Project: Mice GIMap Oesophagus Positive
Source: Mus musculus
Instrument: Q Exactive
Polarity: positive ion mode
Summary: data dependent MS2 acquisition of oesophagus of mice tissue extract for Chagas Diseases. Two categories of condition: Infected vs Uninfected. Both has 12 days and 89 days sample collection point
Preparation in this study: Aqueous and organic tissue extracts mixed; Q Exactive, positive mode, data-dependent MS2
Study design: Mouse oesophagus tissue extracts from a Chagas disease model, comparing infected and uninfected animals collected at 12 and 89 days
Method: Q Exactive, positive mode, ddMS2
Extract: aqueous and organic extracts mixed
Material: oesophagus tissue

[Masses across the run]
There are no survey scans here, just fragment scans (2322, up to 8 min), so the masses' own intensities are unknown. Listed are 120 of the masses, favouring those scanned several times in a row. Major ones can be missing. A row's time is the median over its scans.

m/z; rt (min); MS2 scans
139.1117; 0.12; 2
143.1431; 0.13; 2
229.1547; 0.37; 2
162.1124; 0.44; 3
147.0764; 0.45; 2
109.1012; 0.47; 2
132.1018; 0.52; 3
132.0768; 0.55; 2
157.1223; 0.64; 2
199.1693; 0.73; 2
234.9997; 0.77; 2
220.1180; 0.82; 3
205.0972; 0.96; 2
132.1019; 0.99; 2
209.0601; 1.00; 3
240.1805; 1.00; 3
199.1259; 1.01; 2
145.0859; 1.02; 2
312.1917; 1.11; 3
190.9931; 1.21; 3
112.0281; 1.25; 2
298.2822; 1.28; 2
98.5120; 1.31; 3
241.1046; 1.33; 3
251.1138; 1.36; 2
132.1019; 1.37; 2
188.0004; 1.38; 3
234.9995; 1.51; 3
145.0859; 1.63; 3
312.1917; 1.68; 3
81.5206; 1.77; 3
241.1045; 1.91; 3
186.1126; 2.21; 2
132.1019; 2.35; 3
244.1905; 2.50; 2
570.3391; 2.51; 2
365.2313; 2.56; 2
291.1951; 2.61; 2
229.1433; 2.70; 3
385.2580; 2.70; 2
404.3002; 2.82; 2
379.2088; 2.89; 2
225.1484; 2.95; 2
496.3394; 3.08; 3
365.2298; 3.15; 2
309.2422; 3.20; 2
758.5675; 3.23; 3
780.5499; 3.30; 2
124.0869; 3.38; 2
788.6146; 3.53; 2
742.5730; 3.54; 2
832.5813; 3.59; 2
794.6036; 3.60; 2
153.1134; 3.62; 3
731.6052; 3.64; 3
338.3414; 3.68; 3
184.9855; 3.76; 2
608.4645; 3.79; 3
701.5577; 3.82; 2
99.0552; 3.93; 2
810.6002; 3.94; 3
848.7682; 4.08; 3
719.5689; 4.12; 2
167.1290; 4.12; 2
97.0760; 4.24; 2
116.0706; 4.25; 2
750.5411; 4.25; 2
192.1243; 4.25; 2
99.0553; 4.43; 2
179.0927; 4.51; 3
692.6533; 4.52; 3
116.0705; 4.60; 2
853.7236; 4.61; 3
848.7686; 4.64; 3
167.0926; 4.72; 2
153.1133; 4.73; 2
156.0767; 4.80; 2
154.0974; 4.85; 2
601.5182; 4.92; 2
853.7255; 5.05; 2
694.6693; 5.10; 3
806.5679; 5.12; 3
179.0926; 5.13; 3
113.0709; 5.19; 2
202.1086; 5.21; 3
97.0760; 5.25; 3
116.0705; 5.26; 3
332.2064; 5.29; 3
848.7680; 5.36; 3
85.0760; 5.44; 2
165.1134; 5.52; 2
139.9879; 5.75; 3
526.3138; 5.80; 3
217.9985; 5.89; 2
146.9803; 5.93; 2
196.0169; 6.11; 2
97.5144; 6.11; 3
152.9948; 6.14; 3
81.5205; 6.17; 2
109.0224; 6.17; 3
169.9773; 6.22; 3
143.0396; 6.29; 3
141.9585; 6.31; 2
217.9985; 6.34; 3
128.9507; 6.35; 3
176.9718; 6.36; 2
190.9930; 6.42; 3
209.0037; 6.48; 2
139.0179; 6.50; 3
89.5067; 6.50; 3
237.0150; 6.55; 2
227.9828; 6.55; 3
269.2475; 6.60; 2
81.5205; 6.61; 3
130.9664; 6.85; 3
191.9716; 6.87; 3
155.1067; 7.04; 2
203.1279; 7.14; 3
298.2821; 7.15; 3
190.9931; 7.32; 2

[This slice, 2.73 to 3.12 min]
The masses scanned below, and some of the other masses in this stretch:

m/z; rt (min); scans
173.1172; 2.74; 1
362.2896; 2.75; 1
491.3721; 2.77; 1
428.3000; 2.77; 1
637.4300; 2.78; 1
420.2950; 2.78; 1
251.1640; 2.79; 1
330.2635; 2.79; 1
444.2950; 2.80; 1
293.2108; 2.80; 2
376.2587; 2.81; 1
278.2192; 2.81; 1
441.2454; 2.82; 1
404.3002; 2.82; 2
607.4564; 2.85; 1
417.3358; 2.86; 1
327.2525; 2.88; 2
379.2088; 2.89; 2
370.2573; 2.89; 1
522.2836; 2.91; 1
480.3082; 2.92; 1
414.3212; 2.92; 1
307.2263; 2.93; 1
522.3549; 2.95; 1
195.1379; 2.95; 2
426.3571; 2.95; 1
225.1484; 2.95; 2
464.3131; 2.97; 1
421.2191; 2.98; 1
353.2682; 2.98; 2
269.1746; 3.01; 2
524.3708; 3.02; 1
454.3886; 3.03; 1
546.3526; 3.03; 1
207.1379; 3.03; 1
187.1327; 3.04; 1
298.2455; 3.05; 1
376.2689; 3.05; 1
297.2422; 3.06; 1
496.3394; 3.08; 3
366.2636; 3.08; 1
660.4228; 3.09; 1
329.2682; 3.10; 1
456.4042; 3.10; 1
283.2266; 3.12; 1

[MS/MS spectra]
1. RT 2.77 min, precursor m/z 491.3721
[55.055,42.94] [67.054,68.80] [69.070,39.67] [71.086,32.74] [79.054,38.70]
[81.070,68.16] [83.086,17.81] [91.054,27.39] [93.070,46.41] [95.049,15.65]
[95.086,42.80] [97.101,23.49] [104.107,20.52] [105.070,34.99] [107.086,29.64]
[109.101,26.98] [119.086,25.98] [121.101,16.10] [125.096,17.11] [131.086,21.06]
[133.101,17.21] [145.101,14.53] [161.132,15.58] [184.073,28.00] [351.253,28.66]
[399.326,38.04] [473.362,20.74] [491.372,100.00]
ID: Formula only (level 4): ion C30H51O5+; adduct uncertain.
Peak formulas, by exact mass: 55.055 C4H7+ | 67.054 C5H7+ | 69.070 C5H9+ | 71.086 C5H11+ | 79.054 C6H7+ | 81.070 C6H9+ | 83.086 C6H11+ | 91.054 C7H7+ | 93.070 C7H9+ | 95.049 C6H7O+ | 95.086 C7H11+ | 97.101 C7H13+ | 105.070 C8H9+ | 107.086 C8H11+ | 109.101 C8H13+ | 119.086 C9H11+ | 121.101 C9H13+ | 125.096 C8H13O+ | 131.086 C10H11+ | 133.101 C10H13+ | 145.101 C11H13+ | 161.132 C12H17+ | 351.253 C21H35O4+ | 399.326 C27H43O2+ | 473.362 C30H49O4+ | 491.372 C30H51O5+ (precursor)

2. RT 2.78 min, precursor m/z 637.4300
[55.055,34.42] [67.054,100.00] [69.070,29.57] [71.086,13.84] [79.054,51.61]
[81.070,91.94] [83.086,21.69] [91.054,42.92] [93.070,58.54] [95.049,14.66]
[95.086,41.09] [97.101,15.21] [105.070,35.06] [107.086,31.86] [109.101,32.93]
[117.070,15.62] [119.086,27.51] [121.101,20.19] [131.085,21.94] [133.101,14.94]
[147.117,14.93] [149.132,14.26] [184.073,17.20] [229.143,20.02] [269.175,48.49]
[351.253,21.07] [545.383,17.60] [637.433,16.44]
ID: Ion formula probably C36H61O9+. Another ion of the same compound would help confirm this. Confidence 0.61.
Peak formulas, by exact mass: 55.055 C4H7+ | 67.054 C5H7+ | 69.070 C5H9+ | 71.086 C5H11+ | 79.054 C6H7+ | 81.070 C6H9+ | 83.086 C6H11+ | 91.054 C7H7+ | 93.070 C7H9+ | 95.049 C6H7O+ | 95.086 C7H11+ | 97.101 C7H13+ | 105.070 C8H9+ | 107.086 C8H11+ | 109.101 C8H13+ | 117.070 C9H9+ | 119.086 C9H11+ | 121.101 C9H13+ | 131.085 C10H11+ | 133.101 C10H13+ | 147.117 C11H15+ | 149.132 C11H17+ | 229.143 C12H21O4+ | 269.175 C15H25O4+ | 351.253 C21H35O4+ | 545.383 C33H53O6+ | 637.433 C36H61O9+ (precursor)

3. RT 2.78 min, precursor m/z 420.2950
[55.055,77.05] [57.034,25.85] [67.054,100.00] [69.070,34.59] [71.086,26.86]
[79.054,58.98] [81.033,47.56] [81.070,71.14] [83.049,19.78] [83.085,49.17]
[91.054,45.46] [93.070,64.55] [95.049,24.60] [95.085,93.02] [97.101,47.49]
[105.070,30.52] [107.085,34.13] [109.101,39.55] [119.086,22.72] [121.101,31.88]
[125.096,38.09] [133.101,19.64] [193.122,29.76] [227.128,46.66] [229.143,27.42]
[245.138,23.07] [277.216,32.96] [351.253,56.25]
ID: Ion formula probably C21H42NO7+. Confidence 0.68.
Peak formulas, by exact mass: 55.055 C4H7+ | 57.034 C3H5O+ | 67.054 C5H7+ | 69.070 C5H9+ | 71.086 C5H11+ | 79.054 C6H7+ | 81.033 C5H5O+ | 81.070 C6H9+ | 83.049 C5H7O+ | 83.085 C6H11+ | 91.054 C7H7+ | 93.070 C7H9+ | 95.049 C6H7O+ | 95.085 C7H11+ | 97.101 C7H13+ | 105.070 C8H9+ | 107.085 C8H11+ | 109.101 C8H13+ | 119.086 C9H11+ | 121.101 C9H13+ | 125.096 C8H13O+ | 133.101 C10H13+ | 193.122 C12H17O2+ | 227.128 C12H19O4+ | 229.143 C12H21O4+ | 245.138 C12H21O5+ | 277.216 C18H29O2+

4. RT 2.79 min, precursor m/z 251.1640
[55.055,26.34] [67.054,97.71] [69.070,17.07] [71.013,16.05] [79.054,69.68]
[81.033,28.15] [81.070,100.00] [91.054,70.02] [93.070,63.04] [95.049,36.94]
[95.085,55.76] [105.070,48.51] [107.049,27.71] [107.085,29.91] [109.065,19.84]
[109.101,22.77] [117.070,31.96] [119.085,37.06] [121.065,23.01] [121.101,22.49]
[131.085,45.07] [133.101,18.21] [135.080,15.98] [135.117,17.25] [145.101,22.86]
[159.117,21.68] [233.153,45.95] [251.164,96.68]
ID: Ion formula C15H23O3+; adduct and structure open. Confidence 1.00.
Peak formulas, by exact mass: 55.055 C4H7+ | 67.054 C5H7+ | 69.070 C5H9+ | 71.013 C3H3O2+ | 79.054 C6H7+ | 81.033 C5H5O+ | 81.070 C6H9+ | 91.054 C7H7+ | 93.070 C7H9+ | 95.049 C6H7O+ | 95.085 C7H11+ | 105.070 C8H9+ | 107.049 C7H7O+ | 107.085 C8H11+ | 109.065 C7H9O+ | 109.101 C8H13+ | 117.070 C9H9+ | 119.085 C9H11+ | 121.065 C8H9O+ | 121.101 C9H13+ | 131.085 C10H11+ | 133.101 C10H13+ | 135.080 C9H11O+ | 135.117 C10H15+ | 145.101 C11H13+ | 159.117 C12H15+ | 233.153 C15H21O2+ | 251.164 C15H23O3+ (precursor)

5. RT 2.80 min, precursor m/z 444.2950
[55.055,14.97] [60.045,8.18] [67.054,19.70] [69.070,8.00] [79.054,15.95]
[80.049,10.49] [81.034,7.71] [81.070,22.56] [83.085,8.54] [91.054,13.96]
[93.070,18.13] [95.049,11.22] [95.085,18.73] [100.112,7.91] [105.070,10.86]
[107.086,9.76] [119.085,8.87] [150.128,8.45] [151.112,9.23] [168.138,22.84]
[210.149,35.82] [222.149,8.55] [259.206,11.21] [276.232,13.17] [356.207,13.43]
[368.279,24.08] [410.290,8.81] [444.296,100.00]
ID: Ion formula probably C23H42NO7+. This spectrum alone may not be enough to confirm it. Confidence 0.52.
Peak formulas, by exact mass: 55.055 C4H7+ | 67.054 C5H7+ | 69.070 C5H9+ | 79.054 C6H7+ | 81.034 C5H5O+ | 81.070 C6H9+ | 83.085 C6H11+ | 91.054 C7H7+ | 93.070 C7H9+ | 95.049 C6H7O+ | 95.085 C7H11+ | 105.070 C8H9+ | 107.086 C8H11+ | 119.085 C9H11+ | 150.128 C10H16N+ | 151.112 C10H15O+ | 168.138 C10H18NO+ | 210.149 C12H20NO2+ | 222.149 C13H20NO2+ | 276.232 C18H30NO+ | 356.207 C18H30NO6+ | 368.279 C21H38NO4+ | 444.296 C23H42NO7+ (precursor)

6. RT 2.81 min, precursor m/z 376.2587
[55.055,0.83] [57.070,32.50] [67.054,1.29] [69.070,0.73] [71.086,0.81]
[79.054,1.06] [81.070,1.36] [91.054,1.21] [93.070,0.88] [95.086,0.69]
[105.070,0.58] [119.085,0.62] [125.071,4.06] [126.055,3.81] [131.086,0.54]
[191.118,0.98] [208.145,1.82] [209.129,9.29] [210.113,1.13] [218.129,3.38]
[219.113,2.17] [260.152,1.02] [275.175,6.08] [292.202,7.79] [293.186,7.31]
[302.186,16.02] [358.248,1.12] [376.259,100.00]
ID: [M+H]+ of C21H33N3O3, probably CC(C)(C)C(=O)Nc1cc(NC(=O)C(C)(C)C)cc(NC(=O)C(C)(C)C)c1. Confidence 0.75.
Structure candidates for C21H33N3O3 [M+H]+, most likely first: CC(C)(C)C(=O)Nc1cc(NC(=O)C(C)(C)C)cc(NC(=O)C(C)(C)C)c1: 0.75 | none of these: 0.25
Peak formulas, by exact mass: 57.070 C4H9+ | 81.070 C6H9+ | 125.071 C6H9N2O+ | 126.055 C6H8NO2+ | 208.145 C11H18N3O+ | 209.129 C11H17N2O2+ | 218.129 C12H16N3O+ | 219.113 C12H15N2O2+ | 275.175 C16H23N2O2+ | 292.202 C16H26N3O2+ | 293.186 C16H25N2O3+ | 302.186 C17H24N3O2+ | 376.259 C21H34N3O3+ (precursor)

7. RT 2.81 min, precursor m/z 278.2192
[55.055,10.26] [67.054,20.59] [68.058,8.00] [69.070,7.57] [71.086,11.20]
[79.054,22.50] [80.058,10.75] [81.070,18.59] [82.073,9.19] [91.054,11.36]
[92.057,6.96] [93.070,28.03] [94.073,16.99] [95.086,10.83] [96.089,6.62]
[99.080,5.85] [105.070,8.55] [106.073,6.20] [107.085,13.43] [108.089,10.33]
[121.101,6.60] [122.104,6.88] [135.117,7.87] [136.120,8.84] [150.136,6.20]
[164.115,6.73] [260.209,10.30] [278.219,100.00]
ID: A weak lead: FA 18:3;O, C18H30O3, [M+H-H2O]+. The selected precursor is its M+1 isotope peak. Confidence 0.66.

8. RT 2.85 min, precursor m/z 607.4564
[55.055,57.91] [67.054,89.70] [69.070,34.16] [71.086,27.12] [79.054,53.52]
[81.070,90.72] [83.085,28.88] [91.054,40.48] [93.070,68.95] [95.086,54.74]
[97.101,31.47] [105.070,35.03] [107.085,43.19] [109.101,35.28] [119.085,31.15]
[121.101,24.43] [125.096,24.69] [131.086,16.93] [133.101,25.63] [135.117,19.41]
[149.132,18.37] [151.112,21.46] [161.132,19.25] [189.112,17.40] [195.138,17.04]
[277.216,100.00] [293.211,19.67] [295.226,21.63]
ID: Ion formula probably C36H63O7+. Another ion of the same compound would help confirm this. Confidence 0.84.
Peak formulas, by exact mass: 55.055 C4H7+ | 67.054 C5H7+ | 69.070 C5H9+ | 71.086 C5H11+ | 79.054 C6H7+ | 81.070 C6H9+ | 83.085 C6H11+ | 91.054 C7H7+ | 93.070 C7H9+ | 95.086 C7H11+ | 97.101 C7H13+ | 105.070 C8H9+ | 107.085 C8H11+ | 109.101 C8H13+ | 119.085 C9H11+ | 121.101 C9H13+ | 125.096 C8H13O+ | 131.086 C10H11+ | 133.101 C10H13+ | 135.117 C10H15+ | 149.132 C11H17+ | 151.112 C10H15O+ | 161.132 C12H17+ | 189.112 C9H17O4+ | 195.138 C12H19O2+ | 277.216 C18H29O2+ | 293.211 C18H29O3+ | 295.226 C18H31O3+

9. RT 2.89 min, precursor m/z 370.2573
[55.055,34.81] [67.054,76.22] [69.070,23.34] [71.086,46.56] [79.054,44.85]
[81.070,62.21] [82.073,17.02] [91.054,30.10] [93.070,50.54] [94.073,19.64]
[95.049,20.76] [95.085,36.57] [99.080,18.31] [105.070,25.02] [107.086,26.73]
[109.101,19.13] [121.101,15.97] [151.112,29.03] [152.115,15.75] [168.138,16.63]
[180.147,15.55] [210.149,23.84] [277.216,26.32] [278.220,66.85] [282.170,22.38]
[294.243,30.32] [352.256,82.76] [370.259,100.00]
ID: Ion formula probably C20H36NO5+. Confidence 0.72.
Peak formulas, by exact mass: 55.055 C4H7+ | 67.054 C5H7+ | 69.070 C5H9+ | 71.086 C5H11+ | 79.054 C6H7+ | 81.070 C6H9+ | 91.054 C7H7+ | 93.070 C7H9+ | 95.049 C6H7O+ | 95.085 C7H11+ | 99.080 C6H11O+ | 105.070 C8H9+ | 107.086 C8H11+ | 109.101 C8H13+ | 121.101 C9H13+ | 151.112 C10H15O+ | 168.138 C10H18NO+ | 210.149 C12H20NO2+ | 277.216 C18H29O2+ | 282.170 C15H24NO4+ | 294.243 C18H32NO2+ | 370.259 C20H36NO5+ (precursor)

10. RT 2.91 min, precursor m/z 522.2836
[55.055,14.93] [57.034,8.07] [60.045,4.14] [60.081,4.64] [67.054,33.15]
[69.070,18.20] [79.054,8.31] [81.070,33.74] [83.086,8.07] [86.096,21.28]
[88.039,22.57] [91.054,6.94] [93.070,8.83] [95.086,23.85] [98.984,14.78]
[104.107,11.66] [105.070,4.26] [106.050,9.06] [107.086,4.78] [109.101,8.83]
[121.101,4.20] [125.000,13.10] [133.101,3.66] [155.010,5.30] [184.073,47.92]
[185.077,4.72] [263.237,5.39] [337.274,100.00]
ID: Likely the lipid LPS 18:2 (C24H44NO9P, [M+H]+). Confidence 0.84.
Peak formulas, by exact mass: 55.055 C4H7+ | 57.034 C3H5O+ | 60.045 C2H6NO+ | 60.081 C3H10N+ | 67.054 C5H7+ | 69.070 C5H9+ | 79.054 C6H7+ | 81.070 C6H9+ | 83.086 C6H11+ | 86.096 C5H12N+ | 88.039 C3H6NO2+ | 91.054 C7H7+ | 93.070 C7H9+ | 95.086 C7H11+ | 98.984 H4O4P+ | 104.107 C5H14NO+ | 105.070 C8H9+ | 106.050 C3H8NO3+ | 107.086 C8H11+ | 109.101 C8H13+ | 121.101 C9H13+ | 125.000 C2H6O4P+ | 155.010 C3H8O5P+ | 184.073 C5H15NO4P+ | 263.237 C18H31O+ | 337.274 C21H37O3+

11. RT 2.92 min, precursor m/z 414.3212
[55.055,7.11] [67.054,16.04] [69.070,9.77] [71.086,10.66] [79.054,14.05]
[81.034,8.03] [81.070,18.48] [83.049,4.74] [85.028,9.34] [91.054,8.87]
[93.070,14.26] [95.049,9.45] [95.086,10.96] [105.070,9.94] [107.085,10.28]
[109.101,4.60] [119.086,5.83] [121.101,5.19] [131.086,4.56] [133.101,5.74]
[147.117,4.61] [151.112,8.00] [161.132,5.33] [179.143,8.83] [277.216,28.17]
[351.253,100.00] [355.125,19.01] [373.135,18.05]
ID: Ion formula C23H44NO5+; adduct and structure open. Confidence 0.94. Class: Fatty Acyls. This scan alone may not settle the call.
Peak formulas, by exact mass: 55.055 C4H7+ | 67.054 C5H7+ | 69.070 C5H9+ | 71.086 C5H11+ | 79.054 C6H7+ | 81.034 C5H5O+ | 81.070 C6H9+ | 83.049 C5H7O+ | 85.028 C4H5O2+ | 91.054 C7H7+ | 93.070 C7H9+ | 95.049 C6H7O+ | 95.086 C7H11+ | 105.070 C8H9+ | 107.085 C8H11+ | 109.101 C8H13+ | 119.086 C9H11+ | 121.101 C9H13+ | 131.086 C10H11+ | 133.101 C10H13+ | 147.117 C11H15+ | 151.112 C10H15O+ | 161.132 C12H17+ | 179.143 C12H19O+ | 351.253 C21H35O4+

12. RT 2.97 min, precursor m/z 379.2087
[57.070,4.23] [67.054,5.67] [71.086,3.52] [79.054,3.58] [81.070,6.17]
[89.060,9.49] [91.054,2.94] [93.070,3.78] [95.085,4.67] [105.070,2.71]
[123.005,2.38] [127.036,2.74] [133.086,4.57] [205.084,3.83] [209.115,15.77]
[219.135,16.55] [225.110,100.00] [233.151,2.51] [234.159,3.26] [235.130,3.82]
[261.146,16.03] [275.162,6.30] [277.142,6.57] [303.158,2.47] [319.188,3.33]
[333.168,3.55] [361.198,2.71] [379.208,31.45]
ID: Ion formula probably C19H32NaO6+. This scan alone may not settle the call. Confidence 0.69.
Peak formulas, by exact mass: 57.070 C4H9+ | 67.054 C5H7+ | 81.070 C6H9+ | 89.060 C4H9O2+ | 95.085 C7H11+ | 133.086 C6H13O3+ | 209.115 C10H18NaO3+ | 219.135 C12H20NaO2+ | 225.110 C10H18NaO4+ | 261.146 C14H22NaO3+ | 275.162 C15H24NaO3+ | 277.142 C14H22NaO4+ | 379.208 C19H32NaO6+ (precursor)

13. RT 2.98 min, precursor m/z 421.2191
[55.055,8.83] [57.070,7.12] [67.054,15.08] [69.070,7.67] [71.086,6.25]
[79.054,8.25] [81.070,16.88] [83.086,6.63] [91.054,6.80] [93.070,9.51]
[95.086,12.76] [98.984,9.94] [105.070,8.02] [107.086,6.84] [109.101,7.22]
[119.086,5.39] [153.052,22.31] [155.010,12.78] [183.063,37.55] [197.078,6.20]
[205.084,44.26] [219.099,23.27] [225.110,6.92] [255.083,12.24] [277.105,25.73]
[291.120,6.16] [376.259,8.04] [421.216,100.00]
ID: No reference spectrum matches. Ranked ion formulas (unconfirmed): C21H34NaO7+, score 0.36. By mass alone: 119.086 C9H11+, 109.101 C8H13+, 107.086 C8H11+, 105.070 C8H9+, 95.086 C7H11+, 93.070 C7H9+, 91.054 C7H7+, 83.086 C6H11+, 81.070 C6H9+, 79.054 C6H7+, 71.086 C5H11+, 69.070 C5H9+, 67.054 C5H7+, 57.070 C4H9+, 55.055 C4H7+.

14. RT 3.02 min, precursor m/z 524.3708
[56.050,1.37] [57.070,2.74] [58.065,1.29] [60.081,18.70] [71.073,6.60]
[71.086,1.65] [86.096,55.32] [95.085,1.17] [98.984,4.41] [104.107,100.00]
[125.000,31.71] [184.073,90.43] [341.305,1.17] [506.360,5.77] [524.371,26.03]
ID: LPC 18:0, C26H54NO7P, [M+H]+; lysophosphatidylcholine by its class-specific fragments. Branching and the place of the chain on the backbone are not determined.
Peak formulas, by exact mass: 60.081 C3H10N+ | 86.096 C5H12N+ | 98.984 H4O4P+ | 104.107 C5H14NO+ | 125.000 C2H6O4P+ | 184.073 C5H15NO4P+ | 506.360 C26H53NO6P+ | 524.371 C26H55NO7P+ (precursor)

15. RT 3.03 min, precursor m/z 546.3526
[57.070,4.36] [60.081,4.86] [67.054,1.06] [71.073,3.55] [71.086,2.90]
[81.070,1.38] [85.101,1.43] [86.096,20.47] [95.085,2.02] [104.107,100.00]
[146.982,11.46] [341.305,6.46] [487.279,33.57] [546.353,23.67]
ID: Elutes with scan 14, and the two masses fit one molecule, C26H54NO7P, as [M+H]+ there and [M+Na]+ here. The ion is then C26H54NNaO7P+.
Peak formulas, by exact mass: 57.070 C4H9+ | 60.081 C3H10N+ | 86.096 C5H12N+ | 104.107 C5H14NO+ | 146.982 C2H5NaO4P+ | 341.305 C21H41O3+ | 487.279 C23H45NaO7P+ | 546.353 C26H54NNaO7P+ (precursor)

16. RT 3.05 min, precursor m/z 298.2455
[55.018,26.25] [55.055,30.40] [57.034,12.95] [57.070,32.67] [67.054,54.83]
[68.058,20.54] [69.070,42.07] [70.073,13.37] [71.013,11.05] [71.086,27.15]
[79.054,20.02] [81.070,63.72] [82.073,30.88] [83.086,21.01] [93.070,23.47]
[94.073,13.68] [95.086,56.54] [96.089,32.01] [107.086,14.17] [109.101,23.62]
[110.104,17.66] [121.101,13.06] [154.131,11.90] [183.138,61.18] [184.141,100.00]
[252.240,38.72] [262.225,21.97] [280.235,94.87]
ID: Ion formula C18H33O3+; adduct and structure open. The selected precursor is its M+1 isotope peak. Confidence 0.98.

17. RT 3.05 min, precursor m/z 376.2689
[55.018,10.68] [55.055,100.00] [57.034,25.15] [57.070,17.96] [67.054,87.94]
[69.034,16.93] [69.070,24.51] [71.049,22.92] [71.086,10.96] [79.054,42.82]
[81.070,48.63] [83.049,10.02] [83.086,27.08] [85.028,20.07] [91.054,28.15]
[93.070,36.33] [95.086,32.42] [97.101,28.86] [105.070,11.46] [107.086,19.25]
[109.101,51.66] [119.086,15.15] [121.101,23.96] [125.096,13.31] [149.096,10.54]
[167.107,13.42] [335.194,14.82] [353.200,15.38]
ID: Likely formula C19H34O6 ([M+NH4]+, ion C19H38NO6+). Confidence 0.85.
Peak formulas, by exact mass: 55.018 C3H3O+ | 55.055 C4H7+ | 57.034 C3H5O+ | 57.070 C4H9+ | 67.054 C5H7+ | 69.034 C4H5O+ | 69.070 C5H9+ | 71.049 C4H7O+ | 71.086 C5H11+ | 79.054 C6H7+ | 81.070 C6H9+ | 83.049 C5H7O+ | 83.086 C6H11+ | 85.028 C4H5O2+ | 91.054 C7H7+ | 93.070 C7H9+ | 95.086 C7H11+ | 97.101 C7H13+ | 105.070 C8H9+ | 107.086 C8H11+ | 109.101 C8H13+ | 119.086 C9H11+ | 121.101 C9H13+ | 125.096 C8H13O+ | 149.096 C10H13O+ | 167.107 C10H15O2+

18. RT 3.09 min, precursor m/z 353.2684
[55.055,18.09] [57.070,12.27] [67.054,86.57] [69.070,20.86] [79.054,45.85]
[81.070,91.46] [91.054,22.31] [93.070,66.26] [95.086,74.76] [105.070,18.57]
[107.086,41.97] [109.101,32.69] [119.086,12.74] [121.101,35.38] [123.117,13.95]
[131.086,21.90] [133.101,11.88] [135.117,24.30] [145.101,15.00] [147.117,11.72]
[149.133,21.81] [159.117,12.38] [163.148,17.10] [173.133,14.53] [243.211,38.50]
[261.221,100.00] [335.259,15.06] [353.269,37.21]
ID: A weak lead: MG 18:3, C21H36O4, [M+H]+. Confidence 0.57.
Peak formulas, by exact mass: 55.055 C4H7+ | 57.070 C4H9+ | 67.054 C5H7+ | 69.070 C5H9+ | 79.054 C6H7+ | 81.070 C6H9+ | 91.054 C7H7+ | 93.070 C7H9+ | 95.086 C7H11+ | 105.070 C8H9+ | 107.086 C8H11+ | 109.101 C8H13+ | 119.086 C9H11+ | 121.101 C9H13+ | 123.117 C9H15+ | 131.086 C10H11+ | 133.101 C10H13+ | 135.117 C10H15+ | 145.101 C11H13+ | 147.117 C11H15+ | 149.133 C11H17+ | 159.117 C12H15+ | 163.148 C12H19+ | 173.133 C13H17+ | 243.211 C18H27+ | 261.221 C18H29O+ | 335.259 C21H35O3+ | 353.269 C21H37O4+ (precursor)

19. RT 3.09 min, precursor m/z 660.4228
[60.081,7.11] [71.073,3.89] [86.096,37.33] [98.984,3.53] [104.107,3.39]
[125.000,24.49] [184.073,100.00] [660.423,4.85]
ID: A weak lead: PC 26:2;O2, C34H64NO10P, [M+H-H2O]+. Confidence 0.51.
Peak formulas, by exact mass: 60.081 C3H10N+ | 86.096 C5H12N+ | 125.000 C2H6O4P+ | 184.073 C5H15NO4P+ | 660.423 C34H63NO9P+ (precursor)

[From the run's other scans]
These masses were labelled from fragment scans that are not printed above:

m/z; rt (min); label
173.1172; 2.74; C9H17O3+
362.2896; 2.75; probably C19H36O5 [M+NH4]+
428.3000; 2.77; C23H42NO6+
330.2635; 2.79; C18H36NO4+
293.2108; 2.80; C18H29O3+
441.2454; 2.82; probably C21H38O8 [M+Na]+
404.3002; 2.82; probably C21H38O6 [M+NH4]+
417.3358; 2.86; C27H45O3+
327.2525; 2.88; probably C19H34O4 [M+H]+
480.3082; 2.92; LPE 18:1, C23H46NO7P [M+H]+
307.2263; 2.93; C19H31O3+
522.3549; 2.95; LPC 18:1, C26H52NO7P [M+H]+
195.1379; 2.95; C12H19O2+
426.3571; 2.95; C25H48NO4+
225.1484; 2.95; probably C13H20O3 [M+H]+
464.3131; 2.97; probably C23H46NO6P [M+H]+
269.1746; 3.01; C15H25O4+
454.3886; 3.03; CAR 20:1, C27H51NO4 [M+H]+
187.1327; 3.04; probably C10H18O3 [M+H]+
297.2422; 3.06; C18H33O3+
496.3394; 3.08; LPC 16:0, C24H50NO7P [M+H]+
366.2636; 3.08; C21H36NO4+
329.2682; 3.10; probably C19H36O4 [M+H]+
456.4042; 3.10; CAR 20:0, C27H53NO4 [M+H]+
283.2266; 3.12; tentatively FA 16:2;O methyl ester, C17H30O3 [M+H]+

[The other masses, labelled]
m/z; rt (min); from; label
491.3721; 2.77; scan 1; C30H51O5+
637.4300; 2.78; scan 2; tentatively C36H61O9+
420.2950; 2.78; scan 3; tentatively C21H42NO7+
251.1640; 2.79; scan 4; C15H23O3+
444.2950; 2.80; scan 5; tentatively C23H42NO7+
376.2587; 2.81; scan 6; likely CC(C)(C)C(=O)Nc1cc(NC(=O)C(C)(C)C)cc(NC(=O)C(C)(C)C)c1, C21H33N3O3 [M+H]+, usually a lab contaminant
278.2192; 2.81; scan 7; perhaps an isotope peak of C18H29O2+
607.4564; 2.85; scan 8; tentatively C36H63O7+
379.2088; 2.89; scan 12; tentatively C19H32NaO6+
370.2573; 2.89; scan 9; tentatively C20H36NO5+
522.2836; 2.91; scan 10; likely LPS 18:2, C24H44NO9P [M+H]+
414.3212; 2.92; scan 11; probably C23H44NO5+
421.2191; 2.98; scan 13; unlabelled
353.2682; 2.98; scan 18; tentatively MG 18:3, C21H36O4 [M+H]+
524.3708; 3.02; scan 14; LPC 18:0, C26H54NO7P [M+H]+
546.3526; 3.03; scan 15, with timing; probably [M+Na]+ of the molecule that gives 524.3708 (LPC 18:0)
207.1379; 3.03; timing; probably [M+H-H2O]+ of the molecule that gives 225.1484 (C13H20O3)
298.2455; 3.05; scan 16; perhaps an isotope peak of C18H33O3+
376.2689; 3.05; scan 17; probably C19H34O6 [M+NH4]+
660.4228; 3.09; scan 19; tentatively PC 26:2;O2, C34H64NO10P [M+H-H2O]+

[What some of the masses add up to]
- At 2.95 min, 2 masses probably come from one molecule, C13H20O3: 225.1484 [M+H]+ and 207.1379 [M+H-H2O]+.
- At 3.02 min, 2 masses probably come from one molecule, LPC 18:0 (C26H54NO7P): 524.3708 [M+H]+ and 546.3526 [M+Na]+.